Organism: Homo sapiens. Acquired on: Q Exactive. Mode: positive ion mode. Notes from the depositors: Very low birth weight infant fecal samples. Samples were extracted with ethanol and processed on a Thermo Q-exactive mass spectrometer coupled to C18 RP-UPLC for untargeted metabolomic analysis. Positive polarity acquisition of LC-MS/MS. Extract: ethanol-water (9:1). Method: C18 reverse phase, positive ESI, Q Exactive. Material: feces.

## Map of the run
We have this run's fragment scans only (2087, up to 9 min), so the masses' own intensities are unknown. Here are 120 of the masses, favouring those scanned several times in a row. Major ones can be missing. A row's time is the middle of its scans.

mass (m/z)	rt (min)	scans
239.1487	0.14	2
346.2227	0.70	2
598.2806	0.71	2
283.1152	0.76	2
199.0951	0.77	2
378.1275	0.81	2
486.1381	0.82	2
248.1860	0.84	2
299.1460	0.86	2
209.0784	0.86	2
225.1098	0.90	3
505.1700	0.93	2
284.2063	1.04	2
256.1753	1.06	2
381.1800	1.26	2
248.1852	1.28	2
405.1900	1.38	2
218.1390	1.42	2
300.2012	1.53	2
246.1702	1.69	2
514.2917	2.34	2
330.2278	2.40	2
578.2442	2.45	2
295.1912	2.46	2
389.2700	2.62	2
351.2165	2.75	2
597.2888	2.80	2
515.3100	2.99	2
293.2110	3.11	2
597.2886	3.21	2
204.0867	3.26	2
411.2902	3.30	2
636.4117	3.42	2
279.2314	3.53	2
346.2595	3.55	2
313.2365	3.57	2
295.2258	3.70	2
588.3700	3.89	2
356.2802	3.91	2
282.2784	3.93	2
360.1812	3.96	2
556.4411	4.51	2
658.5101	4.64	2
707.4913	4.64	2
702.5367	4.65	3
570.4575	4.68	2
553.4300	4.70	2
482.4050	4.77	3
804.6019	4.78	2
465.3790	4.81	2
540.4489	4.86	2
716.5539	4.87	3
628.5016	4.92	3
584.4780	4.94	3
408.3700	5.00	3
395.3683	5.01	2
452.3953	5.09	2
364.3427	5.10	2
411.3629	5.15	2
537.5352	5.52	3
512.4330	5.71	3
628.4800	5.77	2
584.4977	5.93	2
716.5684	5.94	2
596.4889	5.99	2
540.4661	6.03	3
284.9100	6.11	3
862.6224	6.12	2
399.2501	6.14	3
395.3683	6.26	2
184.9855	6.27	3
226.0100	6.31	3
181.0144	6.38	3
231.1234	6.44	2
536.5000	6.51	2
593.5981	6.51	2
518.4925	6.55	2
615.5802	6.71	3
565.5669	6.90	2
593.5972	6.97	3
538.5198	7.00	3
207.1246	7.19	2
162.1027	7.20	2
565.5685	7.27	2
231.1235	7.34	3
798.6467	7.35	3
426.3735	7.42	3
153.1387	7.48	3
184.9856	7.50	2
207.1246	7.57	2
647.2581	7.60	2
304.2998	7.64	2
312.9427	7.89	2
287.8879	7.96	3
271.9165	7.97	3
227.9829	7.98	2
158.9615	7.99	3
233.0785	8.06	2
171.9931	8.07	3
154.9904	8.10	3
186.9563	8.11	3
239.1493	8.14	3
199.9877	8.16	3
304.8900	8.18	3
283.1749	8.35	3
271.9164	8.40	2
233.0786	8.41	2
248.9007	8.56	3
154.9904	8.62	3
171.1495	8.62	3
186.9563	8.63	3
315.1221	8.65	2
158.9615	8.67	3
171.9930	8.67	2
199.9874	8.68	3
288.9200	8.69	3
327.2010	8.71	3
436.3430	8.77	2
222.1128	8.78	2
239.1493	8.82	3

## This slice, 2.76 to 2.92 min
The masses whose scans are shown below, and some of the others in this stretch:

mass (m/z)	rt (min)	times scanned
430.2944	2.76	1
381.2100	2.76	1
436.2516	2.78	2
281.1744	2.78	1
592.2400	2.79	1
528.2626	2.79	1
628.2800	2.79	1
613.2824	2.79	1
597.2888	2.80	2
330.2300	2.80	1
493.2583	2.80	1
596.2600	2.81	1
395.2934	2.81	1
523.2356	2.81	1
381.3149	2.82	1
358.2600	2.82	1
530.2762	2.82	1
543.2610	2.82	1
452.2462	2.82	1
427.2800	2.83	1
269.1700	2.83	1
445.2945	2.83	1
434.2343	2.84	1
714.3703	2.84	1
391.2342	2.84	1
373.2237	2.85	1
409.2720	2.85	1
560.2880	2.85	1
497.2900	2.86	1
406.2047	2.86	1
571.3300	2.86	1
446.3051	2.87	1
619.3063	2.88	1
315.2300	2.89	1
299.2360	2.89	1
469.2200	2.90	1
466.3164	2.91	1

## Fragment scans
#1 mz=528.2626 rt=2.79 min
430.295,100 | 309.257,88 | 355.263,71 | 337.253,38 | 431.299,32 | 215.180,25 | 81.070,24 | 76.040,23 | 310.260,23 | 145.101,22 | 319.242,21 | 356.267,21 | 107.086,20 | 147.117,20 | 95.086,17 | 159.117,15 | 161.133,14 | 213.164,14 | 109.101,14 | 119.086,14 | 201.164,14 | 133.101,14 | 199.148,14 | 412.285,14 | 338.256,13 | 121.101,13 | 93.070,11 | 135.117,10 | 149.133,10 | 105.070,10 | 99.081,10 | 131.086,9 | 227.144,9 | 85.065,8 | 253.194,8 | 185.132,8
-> Ion C26H42NO8S+, likely [M+H]+ of C26H41NO8S; structure open. Confidence 0.83.
Chance of each structure for C26H41NO8S [M+H]+:
12% CC(CCC(=O)NCC(=O)O)C1CCC2C3CCC4CC(OS(=O)(=O)O)CCC4(C)C3CC(=O)C12C (in silico)
88% something else
Annotated peaks:
m/z 430.295 C26H40NO4+ (loss of H2O4S)
m/z 355.263 C24H35O2+
m/z 337.253 C24H33O+
m/z 319.242 C24H31+
m/z 309.257 C23H33+
m/z 253.194 C19H25+
m/z 227.144 C16H19O+
m/z 215.180 C16H23+
m/z 213.164 C16H21+
m/z 201.164 C15H21+
m/z 199.148 C15H19+
m/z 185.132 C14H17+
m/z 161.133 C12H17+
m/z 159.117 C12H15+
m/z 149.133 C11H17+
m/z 147.117 C11H15+
m/z 145.101 C11H13+
m/z 135.117 C10H15+
m/z 133.101 C10H13+
m/z 131.086 C10H11+
m/z 119.086 C9H11+
m/z 109.101 C8H13+
m/z 107.086 C8H11+
m/z 105.070 C8H9+
m/z 99.081 C6H11O+
m/z 95.086 C7H11+
m/z 93.070 C7H9+
m/z 85.065 C5H9O+
m/z 81.070 C6H9+
m/z 76.040 C2H6NO2+

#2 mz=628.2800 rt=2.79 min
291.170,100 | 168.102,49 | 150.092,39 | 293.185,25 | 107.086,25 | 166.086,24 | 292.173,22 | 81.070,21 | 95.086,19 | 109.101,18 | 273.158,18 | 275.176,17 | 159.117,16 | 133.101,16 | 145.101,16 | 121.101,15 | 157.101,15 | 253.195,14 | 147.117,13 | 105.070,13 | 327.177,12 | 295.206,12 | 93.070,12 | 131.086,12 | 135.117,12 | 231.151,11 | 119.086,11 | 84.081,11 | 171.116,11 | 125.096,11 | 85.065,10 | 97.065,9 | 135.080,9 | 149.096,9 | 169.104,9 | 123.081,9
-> Small ions: 171.116 C13H15+, 159.117 C12H15+, 157.101 C12H13+, 149.096 C10H13O+, 147.117 C11H15+, 145.101 C11H13+, 135.117 C10H15+, 133.101 C10H13+, 131.086 C10H11+, 119.086 C9H11+, 109.101 C8H13+, 107.086 C8H11+, 105.070 C8H9+, 97.065 C6H9O+, 95.086 C7H11+, 93.070 C7H9+, 84.081 C5H10N+, 81.070 C6H9+. Formula candidates: C39H38N3O5+, score 0.13.

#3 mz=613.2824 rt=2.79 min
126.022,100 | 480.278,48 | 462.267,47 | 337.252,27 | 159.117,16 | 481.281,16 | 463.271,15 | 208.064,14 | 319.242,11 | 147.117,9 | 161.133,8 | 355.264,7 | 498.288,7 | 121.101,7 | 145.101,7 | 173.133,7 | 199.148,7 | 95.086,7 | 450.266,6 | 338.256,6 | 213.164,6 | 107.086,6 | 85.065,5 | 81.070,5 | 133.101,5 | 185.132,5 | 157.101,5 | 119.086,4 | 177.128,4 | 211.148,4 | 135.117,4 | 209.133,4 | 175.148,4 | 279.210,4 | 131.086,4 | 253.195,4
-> [M+NH4]+ of C26H45NO10S2; a weak lead is 3-Sulfocholyltaurine, CC(CCC(=O)NCCS(=O)(=O)O)C1CCC2C3C(O)CC4CC(OS(=O)(=O)O)CCC4(C)C3CC(O)C12C or something close to it. Confidence 0.52. Likely class: Steroids and steroid derivatives.
Chance of each structure for C26H45NO10S2 [M+NH4]+:
23% 3-Sulfocholyltaurine, CC(CCC(=O)NCCS(=O)(=O)O)C1CCC2C3C(O)CC4CC(OS(=O)(=O)O)CCC4(C)C3CC(O)C12C
16% CC(CCC(=O)NCCS(=O)(=O)O)C1CCC2C3C(OS(=O)(=O)O)CC4CC(O)CCC4(C)C3CC(O)C12C
61% something else
Annotated peaks:
m/z 480.278 C22H42NO10+
m/z 462.267 C22H40NO9+
m/z 450.266 C25H40NO4S+
m/z 355.264 C24H35O2+
m/z 213.164 C16H21+
m/z 211.148 C16H19+
m/z 208.064 C7H14NO4S+
m/z 199.148 C15H19+
m/z 185.132 C14H17+
m/z 177.128 C12H17O+
m/z 175.148 C13H19+
m/z 173.133 C13H17+
m/z 161.133 C12H17+
m/z 159.117 C12H15+
m/z 157.101 C12H13+
m/z 147.117 C11H15+
m/z 145.101 C11H13+
m/z 135.117 C10H15+
m/z 133.101 C10H13+
m/z 126.022 C2H8NO3S+
m/z 119.086 C9H11+
m/z 107.086 C8H11+
m/z 95.086 C7H11+
m/z 85.065 C5H9O+
m/z 81.070 C6H9+

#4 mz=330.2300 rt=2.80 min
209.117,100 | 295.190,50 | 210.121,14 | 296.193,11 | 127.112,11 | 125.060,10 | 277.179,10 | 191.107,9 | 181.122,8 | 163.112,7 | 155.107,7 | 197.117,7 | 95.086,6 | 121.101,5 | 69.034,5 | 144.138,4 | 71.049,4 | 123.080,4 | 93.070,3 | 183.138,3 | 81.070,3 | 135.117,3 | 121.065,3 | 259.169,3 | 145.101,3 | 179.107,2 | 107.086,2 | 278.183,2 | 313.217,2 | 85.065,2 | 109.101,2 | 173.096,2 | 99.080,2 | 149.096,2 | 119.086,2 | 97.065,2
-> Ion C17H32NO5+, likely [M+NH4]+ of C17H28O5; structure open. Much of the strong signal is not assigned to this ion.

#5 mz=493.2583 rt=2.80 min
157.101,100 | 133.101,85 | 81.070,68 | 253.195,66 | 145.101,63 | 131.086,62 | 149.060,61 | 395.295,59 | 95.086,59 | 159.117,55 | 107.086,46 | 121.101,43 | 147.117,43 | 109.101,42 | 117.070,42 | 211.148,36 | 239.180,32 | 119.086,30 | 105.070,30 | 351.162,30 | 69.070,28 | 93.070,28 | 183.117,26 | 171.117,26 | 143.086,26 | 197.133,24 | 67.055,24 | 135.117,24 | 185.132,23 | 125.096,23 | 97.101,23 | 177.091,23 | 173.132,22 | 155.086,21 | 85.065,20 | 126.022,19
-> Formula candidates: C30H37O6+, score 0.63; C22H41N2O8S+, score 0.10. If C30H37O6+: fragment formulas: 253.195 C19H25+, 239.180 C18H23+, 211.148 C16H19+, 197.133 C15H17+, 185.132 C14H17+, 183.117 C14H15+, 177.091 C11H13O2+, 173.132 C13H17+, 171.117 C13H15+, 159.117 C12H15+, 157.101 C12H13+, 155.086 C12H11+, 149.060 C9H9O2+, 147.117 C11H15+, 145.101 C11H13+, 143.086 C11H11+, 135.117 C10H15+, 133.101 C10H13+, 131.086 C10H11+, 125.096 C8H13O+, 119.086 C9H11+, 117.070 C9H9+, 109.101 C8H13+, 107.086 C8H11+, 105.070 C8H9+, 97.101 C7H13+, 95.086 C7H11+, 93.070 C7H9+, 85.065 C5H9O+, 81.070 C6H9+, 69.070 C5H9+, 67.055 C5H7+.

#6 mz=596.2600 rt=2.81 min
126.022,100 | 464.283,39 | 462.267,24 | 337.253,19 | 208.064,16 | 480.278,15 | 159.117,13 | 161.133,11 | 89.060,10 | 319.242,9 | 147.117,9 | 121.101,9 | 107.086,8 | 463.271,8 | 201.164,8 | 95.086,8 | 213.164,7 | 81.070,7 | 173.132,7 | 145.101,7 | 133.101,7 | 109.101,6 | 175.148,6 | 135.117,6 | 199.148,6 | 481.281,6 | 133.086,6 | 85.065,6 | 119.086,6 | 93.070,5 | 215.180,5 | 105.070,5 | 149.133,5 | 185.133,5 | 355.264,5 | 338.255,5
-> Appears at about the same time as scan 3, and the two masses fit one molecule, C26H45NO10S2, as [M+NH4]+ there and [M+H]+ here. [M+H]+ of C26H45NO10S2; a weak lead is 3-Sulfocholyltaurine, CC(CCC(=O)NCCS(=O)(=O)O)C1CCC2C3C(O)CC4CC(OS(=O)(=O)O)CCC4(C)C3CC(O)C12C or something close to it. Confidence 0.52. Likely class: Steroids and steroid derivatives.
Chance of each structure for C26H45NO10S2 [M+H]+:
8% 3-Sulfocholyltaurine, CC(CCC(=O)NCCS(=O)(=O)O)C1CCC2C3C(O)CC4CC(OS(=O)(=O)O)CCC4(C)C3CC(O)C12C
8% CC(CCC(=O)NCCS(=O)(=O)O)C1CCC2C3C(OS(=O)(=O)O)CC4CC(O)CCC4(C)C3CC(O)C12C
5% CC(CCC(=O)NCCS(=O)(=O)O)C1CCC2C3C(OS(=O)(=O)O)C(O)C4CC(O)CCC4(C)C3CCC12C
79% something else
Annotated peaks:
m/z 480.278 C22H42NO10+
m/z 464.283 C22H42NO9+
m/z 462.267 C22H40NO9+
m/z 355.264 C24H35O2+
m/z 337.253 C24H33O+
m/z 319.242 C24H31+
m/z 215.180 C16H23+
m/z 213.164 C16H21+
m/z 208.064 C7H14NO4S+
m/z 201.164 C15H21+
m/z 199.148 C15H19+
m/z 185.133 C14H17+
m/z 175.148 C13H19+
m/z 173.132 C13H17+
m/z 161.133 C12H17+
m/z 159.117 C12H15+
m/z 149.133 C11H17+
m/z 147.117 C11H15+
m/z 145.101 C11H13+
m/z 135.117 C10H15+
m/z 133.101 C10H13+
m/z 133.086 C6H13O3+
m/z 126.022 C2H8NO3S+
m/z 119.086 C9H11+
m/z 109.101 C8H13+
m/z 107.086 C8H11+
m/z 105.070 C8H9+
m/z 95.086 C7H11+
m/z 93.070 C7H9+
m/z 89.060 C4H9O2+
m/z 85.065 C5H9O+
m/z 81.070 C6H9+

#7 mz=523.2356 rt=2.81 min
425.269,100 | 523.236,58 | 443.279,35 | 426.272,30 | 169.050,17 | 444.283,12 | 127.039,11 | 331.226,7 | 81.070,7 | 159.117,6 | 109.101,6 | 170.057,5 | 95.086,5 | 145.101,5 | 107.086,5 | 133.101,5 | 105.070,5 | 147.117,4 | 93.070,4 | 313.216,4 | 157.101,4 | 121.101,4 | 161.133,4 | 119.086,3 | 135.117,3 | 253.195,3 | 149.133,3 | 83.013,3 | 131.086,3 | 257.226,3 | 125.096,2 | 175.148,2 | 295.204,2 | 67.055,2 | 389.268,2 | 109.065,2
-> Mass differences fit SO3 to 443.279. Small ions: 159.117 C12H15+, 109.101 C8H13+, 81.070 C6H9+.

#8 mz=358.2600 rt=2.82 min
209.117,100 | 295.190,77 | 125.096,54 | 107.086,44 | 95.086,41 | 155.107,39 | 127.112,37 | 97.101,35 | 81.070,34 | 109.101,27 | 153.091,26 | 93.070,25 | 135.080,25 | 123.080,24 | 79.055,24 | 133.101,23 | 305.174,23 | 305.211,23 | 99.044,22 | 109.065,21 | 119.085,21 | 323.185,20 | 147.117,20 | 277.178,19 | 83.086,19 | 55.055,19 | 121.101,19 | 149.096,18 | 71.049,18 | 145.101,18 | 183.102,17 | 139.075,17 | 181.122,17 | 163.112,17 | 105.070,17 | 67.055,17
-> Ion C19H36NO5+, likely [M+NH4]+ of C19H32O5; structure open. This scan alone may not settle the call. Confidence 0.74.
Annotated peaks:
m/z 305.211 C19H29O3+ (loss of 2 H2O + NH3)
m/z 295.190 C17H27O4+
m/z 277.178 C17H25O3+
m/z 183.102 C10H15O3+
m/z 181.122 C11H17O2+
m/z 163.112 C11H15O+
m/z 155.107 C9H15O2+
m/z 153.091 C9H13O2+
m/z 149.096 C10H13O+
m/z 147.117 C11H15+
m/z 145.101 C11H13+
m/z 139.075 C8H11O2+
m/z 135.080 C9H11O+
m/z 133.101 C10H13+
m/z 127.112 C8H15O+
m/z 125.096 C8H13O+
m/z 123.080 C8H11O+
m/z 119.085 C9H11+
m/z 109.101 C8H13+
m/z 109.065 C7H9O+
m/z 107.086 C8H11+
m/z 105.070 C8H9+
m/z 99.044 C5H7O2+
m/z 97.101 C7H13+
m/z 95.086 C7H11+
m/z 93.070 C7H9+
m/z 83.086 C6H11+
m/z 81.070 C6H9+
m/z 79.055 C6H7+
m/z 71.049 C4H7O+
m/z 67.055 C5H7+
m/z 55.055 C4H7+

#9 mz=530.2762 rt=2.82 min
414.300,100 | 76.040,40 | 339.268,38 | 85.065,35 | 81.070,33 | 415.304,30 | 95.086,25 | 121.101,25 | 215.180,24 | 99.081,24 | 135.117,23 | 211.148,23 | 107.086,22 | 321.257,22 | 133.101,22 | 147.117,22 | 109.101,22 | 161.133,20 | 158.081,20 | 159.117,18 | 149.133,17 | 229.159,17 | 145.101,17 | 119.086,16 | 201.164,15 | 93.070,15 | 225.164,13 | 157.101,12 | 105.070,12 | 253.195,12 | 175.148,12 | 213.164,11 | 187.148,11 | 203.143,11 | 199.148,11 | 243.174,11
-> Ion C26H44NO8S+, likely [M+H]+ of C26H43NO8S; structure open. Confidence 0.85. Likely class: Steroids and steroid derivatives. This scan alone may not settle the call.
Chance of each structure for C26H43NO8S [M+H]+:
27% glycodeoxycholic acid 3-sulfate, CC(CCC(=O)NCC(=O)O)C1CCC2C3CCC4CC(OS(=O)(=O)O)CCC4(C)C3CC(O)C12C
5% CC(CCC(=O)NCC(=O)O)C1CCC2C3C(O)CC4CC(OS(=O)(=O)O)CCC4(C)C3CCC12C
68% something else
Annotated peaks:
m/z 339.268 C24H35O+
m/z 321.257 C24H33+
m/z 253.195 C19H25+
m/z 243.174 C17H23O+
m/z 229.159 C16H21O+
m/z 225.164 C17H21+
m/z 215.180 C16H23+
m/z 213.164 C16H21+
m/z 211.148 C16H19+
m/z 203.143 C14H19O+
m/z 201.164 C15H21+
m/z 199.148 C15H19+
m/z 187.148 C14H19+
m/z 175.148 C13H19+
m/z 161.133 C12H17+
m/z 159.117 C12H15+
m/z 158.081 C7H12NO3+
m/z 157.101 C12H13+
m/z 149.133 C11H17+
m/z 147.117 C11H15+
m/z 145.101 C11H13+
m/z 135.117 C10H15+
m/z 133.101 C10H13+
m/z 119.086 C9H11+
m/z 109.101 C8H13+
m/z 107.086 C8H11+
m/z 105.070 C8H9+
m/z 99.081 C6H11O+
m/z 95.086 C7H11+
m/z 93.070 C7H9+
m/z 85.065 C5H9O+
m/z 81.070 C6H9+
m/z 76.040 C2H6NO2+

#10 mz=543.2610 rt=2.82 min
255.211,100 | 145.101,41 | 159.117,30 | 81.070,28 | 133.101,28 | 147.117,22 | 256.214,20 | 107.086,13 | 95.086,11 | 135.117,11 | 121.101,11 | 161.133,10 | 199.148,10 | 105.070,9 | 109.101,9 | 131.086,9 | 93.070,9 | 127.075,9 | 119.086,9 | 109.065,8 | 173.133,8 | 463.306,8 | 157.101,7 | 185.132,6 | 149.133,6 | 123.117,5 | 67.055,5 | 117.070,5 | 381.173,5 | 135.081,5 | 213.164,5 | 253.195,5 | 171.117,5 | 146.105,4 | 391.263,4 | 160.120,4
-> Tentative composition C27H43O9S+. Confidence 0.50.
Annotated peaks:
m/z 463.306 C27H43O6+ (loss of SO3)
m/z 381.173 C20H29O5S+
m/z 255.211 C19H27+
m/z 253.195 C19H25+
m/z 213.164 C16H21+
m/z 199.148 C15H19+
m/z 185.132 C14H17+
m/z 173.133 C13H17+
m/z 171.117 C13H15+
m/z 161.133 C12H17+
m/z 159.117 C12H15+
m/z 157.101 C12H13+
m/z 149.133 C11H17+
m/z 147.117 C11H15+
m/z 145.101 C11H13+
m/z 135.117 C10H15+
m/z 135.081 C9H11O+
m/z 133.101 C10H13+
m/z 131.086 C10H11+
m/z 127.075 C7H11O2+
m/z 123.117 C9H15+
m/z 119.086 C9H11+
m/z 117.070 C9H9+
m/z 109.101 C8H13+
m/z 109.065 C7H9O+
m/z 107.086 C8H11+
m/z 105.070 C8H9+
m/z 95.086 C7H11+
m/z 93.070 C7H9+
m/z 81.070 C6H9+
m/z 67.055 C5H7+

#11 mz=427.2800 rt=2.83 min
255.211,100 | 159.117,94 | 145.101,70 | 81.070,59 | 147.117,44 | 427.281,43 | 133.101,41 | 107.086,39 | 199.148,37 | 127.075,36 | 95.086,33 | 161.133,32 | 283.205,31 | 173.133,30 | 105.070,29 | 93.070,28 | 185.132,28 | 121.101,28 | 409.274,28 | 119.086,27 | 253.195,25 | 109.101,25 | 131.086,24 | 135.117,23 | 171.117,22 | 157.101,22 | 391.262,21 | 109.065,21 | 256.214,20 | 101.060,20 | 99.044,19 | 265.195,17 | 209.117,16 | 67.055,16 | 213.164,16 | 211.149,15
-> Small ions: 173.133 C13H17+, 171.117 C13H15+, 161.133 C12H17+, 159.117 C12H15+, 157.101 C12H13+, 147.117 C11H15+, 145.101 C11H13+, 135.117 C10H15+, 133.101 C10H13+, 131.086 C10H11+, 119.086 C9H11+, 109.101 C8H13+, 107.086 C8H11+, 105.070 C8H9+, 95.086 C7H11+, 93.070 C7H9+, 81.070 C6H9+, 67.055 C5H7+. Formula candidates: C22H39N2O6+, score 0.36.

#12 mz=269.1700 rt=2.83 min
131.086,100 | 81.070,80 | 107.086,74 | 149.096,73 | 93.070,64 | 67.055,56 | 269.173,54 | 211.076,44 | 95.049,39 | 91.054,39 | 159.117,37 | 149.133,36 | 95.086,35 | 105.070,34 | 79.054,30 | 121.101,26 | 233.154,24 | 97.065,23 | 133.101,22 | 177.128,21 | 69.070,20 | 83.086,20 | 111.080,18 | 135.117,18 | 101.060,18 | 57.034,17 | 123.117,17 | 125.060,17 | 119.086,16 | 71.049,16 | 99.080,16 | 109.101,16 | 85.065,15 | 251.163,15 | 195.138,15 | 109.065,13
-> Small ions: 149.133 C11H17+, 135.117 C10H15+, 133.101 C10H13+, 123.117 C9H15+, 119.086 C9H11+, 109.101 C8H13+, 107.086 C8H11+, 105.070 C8H9+, 95.086 C7H11+, 93.070 C7H9+, 91.054 C7H7+, 85.065 C5H9O+, 83.086 C6H11+, 81.070 C6H9+, 79.054 C6H7+, 71.049 C4H7O+, 69.070 C5H9+, 67.055 C5H7+, 57.034 C3H5O+. Possible markers: 91.054 (benzyl or tropylium).

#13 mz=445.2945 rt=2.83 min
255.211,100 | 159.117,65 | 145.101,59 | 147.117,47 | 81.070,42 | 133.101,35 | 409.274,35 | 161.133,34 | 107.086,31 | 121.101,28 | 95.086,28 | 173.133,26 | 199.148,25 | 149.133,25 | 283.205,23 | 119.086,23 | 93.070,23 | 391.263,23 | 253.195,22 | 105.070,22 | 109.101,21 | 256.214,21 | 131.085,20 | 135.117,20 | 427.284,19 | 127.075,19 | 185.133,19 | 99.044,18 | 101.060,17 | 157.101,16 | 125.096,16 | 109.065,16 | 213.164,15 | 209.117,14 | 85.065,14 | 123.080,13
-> Ion C27H41O5+, likely [M+H]+ of C27H40O5; structure open. Confidence 0.70.
Annotated peaks:
m/z 427.284 C27H39O4+ (loss of H2O)
m/z 409.274 C27H37O3+ (loss of 2 H2O)
m/z 391.263 C27H35O2+ (loss of 3 H2O)
m/z 283.205 C20H27O+
m/z 255.211 C19H27+
m/z 253.195 C19H25+
m/z 213.164 C16H21+
m/z 209.117 C12H17O3+
m/z 199.148 C15H19+
m/z 185.133 C14H17+
m/z 173.133 C13H17+
m/z 161.133 C12H17+
m/z 159.117 C12H15+
m/z 157.101 C12H13+
m/z 149.133 C11H17+
m/z 147.117 C11H15+
m/z 145.101 C11H13+
m/z 135.117 C10H15+
m/z 133.101 C10H13+
m/z 131.085 C10H11+
m/z 127.075 C7H11O2+
m/z 125.096 C8H13O+
m/z 123.080 C8H11O+
m/z 119.086 C9H11+
m/z 109.101 C8H13+
m/z 109.065 C7H9O+
m/z 107.086 C8H11+
m/z 105.070 C8H9+
m/z 101.060 C5H9O2+
m/z 99.044 C5H7O2+
m/z 95.086 C7H11+
m/z 93.070 C7H9+
m/z 85.065 C5H9O+
m/z 81.070 C6H9+

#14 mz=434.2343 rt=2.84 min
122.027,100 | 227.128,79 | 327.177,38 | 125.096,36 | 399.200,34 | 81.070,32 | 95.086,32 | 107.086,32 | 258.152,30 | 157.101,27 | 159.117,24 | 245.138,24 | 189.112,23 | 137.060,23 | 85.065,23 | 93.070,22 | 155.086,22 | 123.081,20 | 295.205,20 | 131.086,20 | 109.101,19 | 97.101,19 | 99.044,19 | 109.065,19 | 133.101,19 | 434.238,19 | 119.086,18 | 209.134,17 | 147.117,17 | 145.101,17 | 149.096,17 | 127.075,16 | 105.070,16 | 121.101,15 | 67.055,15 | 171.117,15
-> Ion C24H36NO4S+, likely [M+H]+ of C24H35NO4S; structure open. Confidence 0.72.
Chance of each structure for C24H35NO4S [M+H]+:
13% CC(=O)C1CCC2C3CCC4CC5(CCC4(C)C3C(=O)CC12C)NC(C(=O)O)CS5
7% CC(=O)C1CCC2C3CCC4=CC(=O)CC(SCC(N)C(=O)O)C4(C)C3CCC12C (in silico)
80% something else
Annotated peaks:
m/z 434.238 precursor
m/z 399.200 C24H31O3S+ (loss of H2O + NH3)
m/z 327.177 C21H27OS+
m/z 295.205 C21H27O+
m/z 258.152 C13H24NO2S+
m/z 227.128 C12H19O4+
m/z 209.134 C16H17+
m/z 189.112 C9H17O4+
m/z 171.117 C13H15+
m/z 159.117 C12H15+
m/z 157.101 C12H13+
m/z 155.086 C12H11+
m/z 149.096 C10H13O+
m/z 147.117 C11H15+
m/z 145.101 C11H13+
m/z 137.060 C8H9O2+
m/z 133.101 C10H13+
m/z 131.086 C10H11+
m/z 127.075 C7H11O2+
m/z 125.096 C8H13O+
m/z 123.081 C8H11O+
m/z 122.027 C3H8NO2S+
m/z 119.086 C9H11+
m/z 109.101 C8H13+
m/z 109.065 C7H9O+
m/z 107.086 C8H11+
m/z 105.070 C8H9+
m/z 99.044 C5H7O2+
m/z 97.101 C7H13+
m/z 95.086 C7H11+
m/z 93.070 C7H9+
m/z 85.065 C5H9O+
m/z 81.070 C6H9+
m/z 67.055 C5H7+

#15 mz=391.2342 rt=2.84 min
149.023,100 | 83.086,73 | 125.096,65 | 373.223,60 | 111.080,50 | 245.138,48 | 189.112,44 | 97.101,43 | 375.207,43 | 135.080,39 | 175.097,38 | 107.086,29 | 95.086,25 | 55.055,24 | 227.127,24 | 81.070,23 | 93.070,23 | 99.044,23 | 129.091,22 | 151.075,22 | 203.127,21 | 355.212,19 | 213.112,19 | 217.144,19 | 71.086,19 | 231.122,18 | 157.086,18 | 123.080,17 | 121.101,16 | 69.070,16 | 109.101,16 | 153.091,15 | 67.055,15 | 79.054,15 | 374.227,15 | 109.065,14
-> Tentative composition C19H35O8+.
Annotated peaks:
m/z 373.223 C19H33O7+ (loss of H2O)
m/z 355.212 C19H31O6+ (loss of 2 H2O)
m/z 245.138 C12H21O5+
m/z 231.122 C11H19O5+
m/z 227.127 C12H19O4+
m/z 217.144 C11H21O4+
m/z 213.112 C11H17O4+
m/z 203.127 C10H19O4+
m/z 189.112 C9H17O4+
m/z 175.097 C8H15O4+
m/z 157.086 C8H13O3+
m/z 153.091 C9H13O2+
m/z 151.075 C9H11O2+
m/z 149.023 C8H5O3+
m/z 135.080 C9H11O+
m/z 129.091 C7H13O2+
m/z 125.096 C8H13O+
m/z 123.080 C8H11O+
m/z 111.080 C7H11O+
m/z 109.101 C8H13+
m/z 109.065 C7H9O+
m/z 107.086 C8H11+
m/z 99.044 C5H7O2+
m/z 97.101 C7H13+
m/z 95.086 C7H11+
m/z 93.070 C7H9+
m/z 83.086 C6H11+
m/z 81.070 C6H9+
m/z 79.054 C6H7+
m/z 71.086 C5H11+
m/z 69.070 C5H9+
m/z 67.055 C5H7+
m/z 55.055 C4H7+

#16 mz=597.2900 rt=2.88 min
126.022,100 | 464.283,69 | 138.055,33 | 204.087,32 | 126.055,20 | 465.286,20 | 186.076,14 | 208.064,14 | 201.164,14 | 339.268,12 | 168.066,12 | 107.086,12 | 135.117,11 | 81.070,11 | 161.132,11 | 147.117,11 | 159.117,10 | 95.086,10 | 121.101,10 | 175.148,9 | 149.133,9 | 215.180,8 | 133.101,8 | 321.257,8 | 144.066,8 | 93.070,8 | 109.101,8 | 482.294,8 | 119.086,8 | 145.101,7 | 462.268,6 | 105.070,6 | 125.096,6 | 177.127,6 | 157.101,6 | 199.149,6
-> Tentative composition C26H49N2O9S2+. This scan alone may not settle the call. Confidence 0.65.
Chance of each structure for C26H45NO9S2 [M+NH4]+:
10% Taurochenodeoxycholic acid 3-sulfate, CC(CCC(=O)NCCS(=O)(=O)O)C1CCC2C3C(O)CC4CC(OS(=O)(=O)O)CCC4(C)C3CCC12C
3% Taurochenodeoxycholic acid 7-sulfate, CC(CCC(=O)NCCS(=O)(=O)O)C1CCC2C3C(OS(=O)(=O)O)CC4CC(O)CCC4(C)C3CCC12C
87% something else
Annotated peaks:
m/z 464.283 C22H42NO9+
m/z 339.268 C24H35O+
m/z 215.180 C16H23+
m/z 208.064 C7H14NO4S+
m/z 201.164 C15H21+
m/z 199.149 C15H19+
m/z 186.076 C8H12NO4+
m/z 177.127 C12H17O+
m/z 175.148 C13H19+
m/z 168.066 C8H10NO3+
m/z 161.132 C12H17+
m/z 159.117 C12H15+
m/z 157.101 C12H13+
m/z 149.133 C11H17+
m/z 147.117 C11H15+
m/z 145.101 C11H13+
m/z 144.066 C6H10NO3+
m/z 138.055 C7H8NO2+
m/z 135.117 C10H15+
m/z 133.101 C10H13+
m/z 126.055 C6H8NO2+
m/z 126.022 C2H8NO3S+
m/z 125.096 C8H13O+
m/z 119.086 C9H11+
m/z 109.101 C8H13+
m/z 107.086 C8H11+
m/z 105.070 C8H9+
m/z 95.086 C7H11+
m/z 93.070 C7H9+
m/z 81.070 C6H9+

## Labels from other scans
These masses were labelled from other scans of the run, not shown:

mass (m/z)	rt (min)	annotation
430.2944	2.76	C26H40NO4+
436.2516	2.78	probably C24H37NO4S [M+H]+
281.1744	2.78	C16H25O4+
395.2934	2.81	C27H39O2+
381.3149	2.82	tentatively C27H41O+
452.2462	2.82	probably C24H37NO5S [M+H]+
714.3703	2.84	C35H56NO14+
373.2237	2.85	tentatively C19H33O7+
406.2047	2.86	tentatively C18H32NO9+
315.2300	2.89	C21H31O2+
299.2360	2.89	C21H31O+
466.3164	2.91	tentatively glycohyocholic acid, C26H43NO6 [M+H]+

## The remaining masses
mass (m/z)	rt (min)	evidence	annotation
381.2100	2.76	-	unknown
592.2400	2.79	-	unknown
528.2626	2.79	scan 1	probably C26H41NO8S [M+H]+
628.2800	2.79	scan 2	unknown
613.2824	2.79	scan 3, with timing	probably [M+NH4]+ of the molecule that gives 596.2600 (tentatively 3-Sulfocholyltaurine or an isomer)
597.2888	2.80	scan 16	tentatively C26H49N2O9S2+
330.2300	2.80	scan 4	probably C17H28O5 [M+NH4]+ (the spectrum may be mixed)
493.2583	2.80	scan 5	unknown
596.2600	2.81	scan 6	tentatively 3-Sulfocholyltaurine or an isomer, C26H45NO10S2 [M+H]+
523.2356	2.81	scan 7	unknown
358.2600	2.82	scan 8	probably C19H32O5 [M+NH4]+
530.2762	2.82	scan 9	probably C26H43NO8S [M+H]+
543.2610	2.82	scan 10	tentatively C27H43O9S+
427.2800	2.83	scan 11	unknown
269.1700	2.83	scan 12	unknown
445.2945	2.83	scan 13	probably C27H40O5 [M+H]+
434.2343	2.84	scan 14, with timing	probably [M+H-H2O]+ of the molecule that gives 452.2462 (C24H37NO5S)
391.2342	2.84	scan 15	tentatively C19H35O8+
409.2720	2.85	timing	probably [M+H-2H2O]+ of the molecule that gives 445.2945 (C27H40O5)
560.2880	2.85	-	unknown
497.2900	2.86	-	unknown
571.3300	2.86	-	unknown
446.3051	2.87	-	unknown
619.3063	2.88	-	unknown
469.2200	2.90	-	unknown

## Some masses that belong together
- At 2.81 min, 2 masses probably come from one molecule, tentatively 3-Sulfocholyltaurine or an isomer (C26H45NO10S2): 596.2600 [M+H]+ and 613.2824 [M+NH4]+.
- At 2.82 min, 2 masses probably come from one molecule, C24H37NO5S: 452.2462 [M+H]+ and 434.2343 [M+H-H2O]+.
- At 2.83 min, 2 masses probably come from one molecule, C27H40O5: 445.2945 [M+H]+ and 409.2720 [M+H-2H2O]+.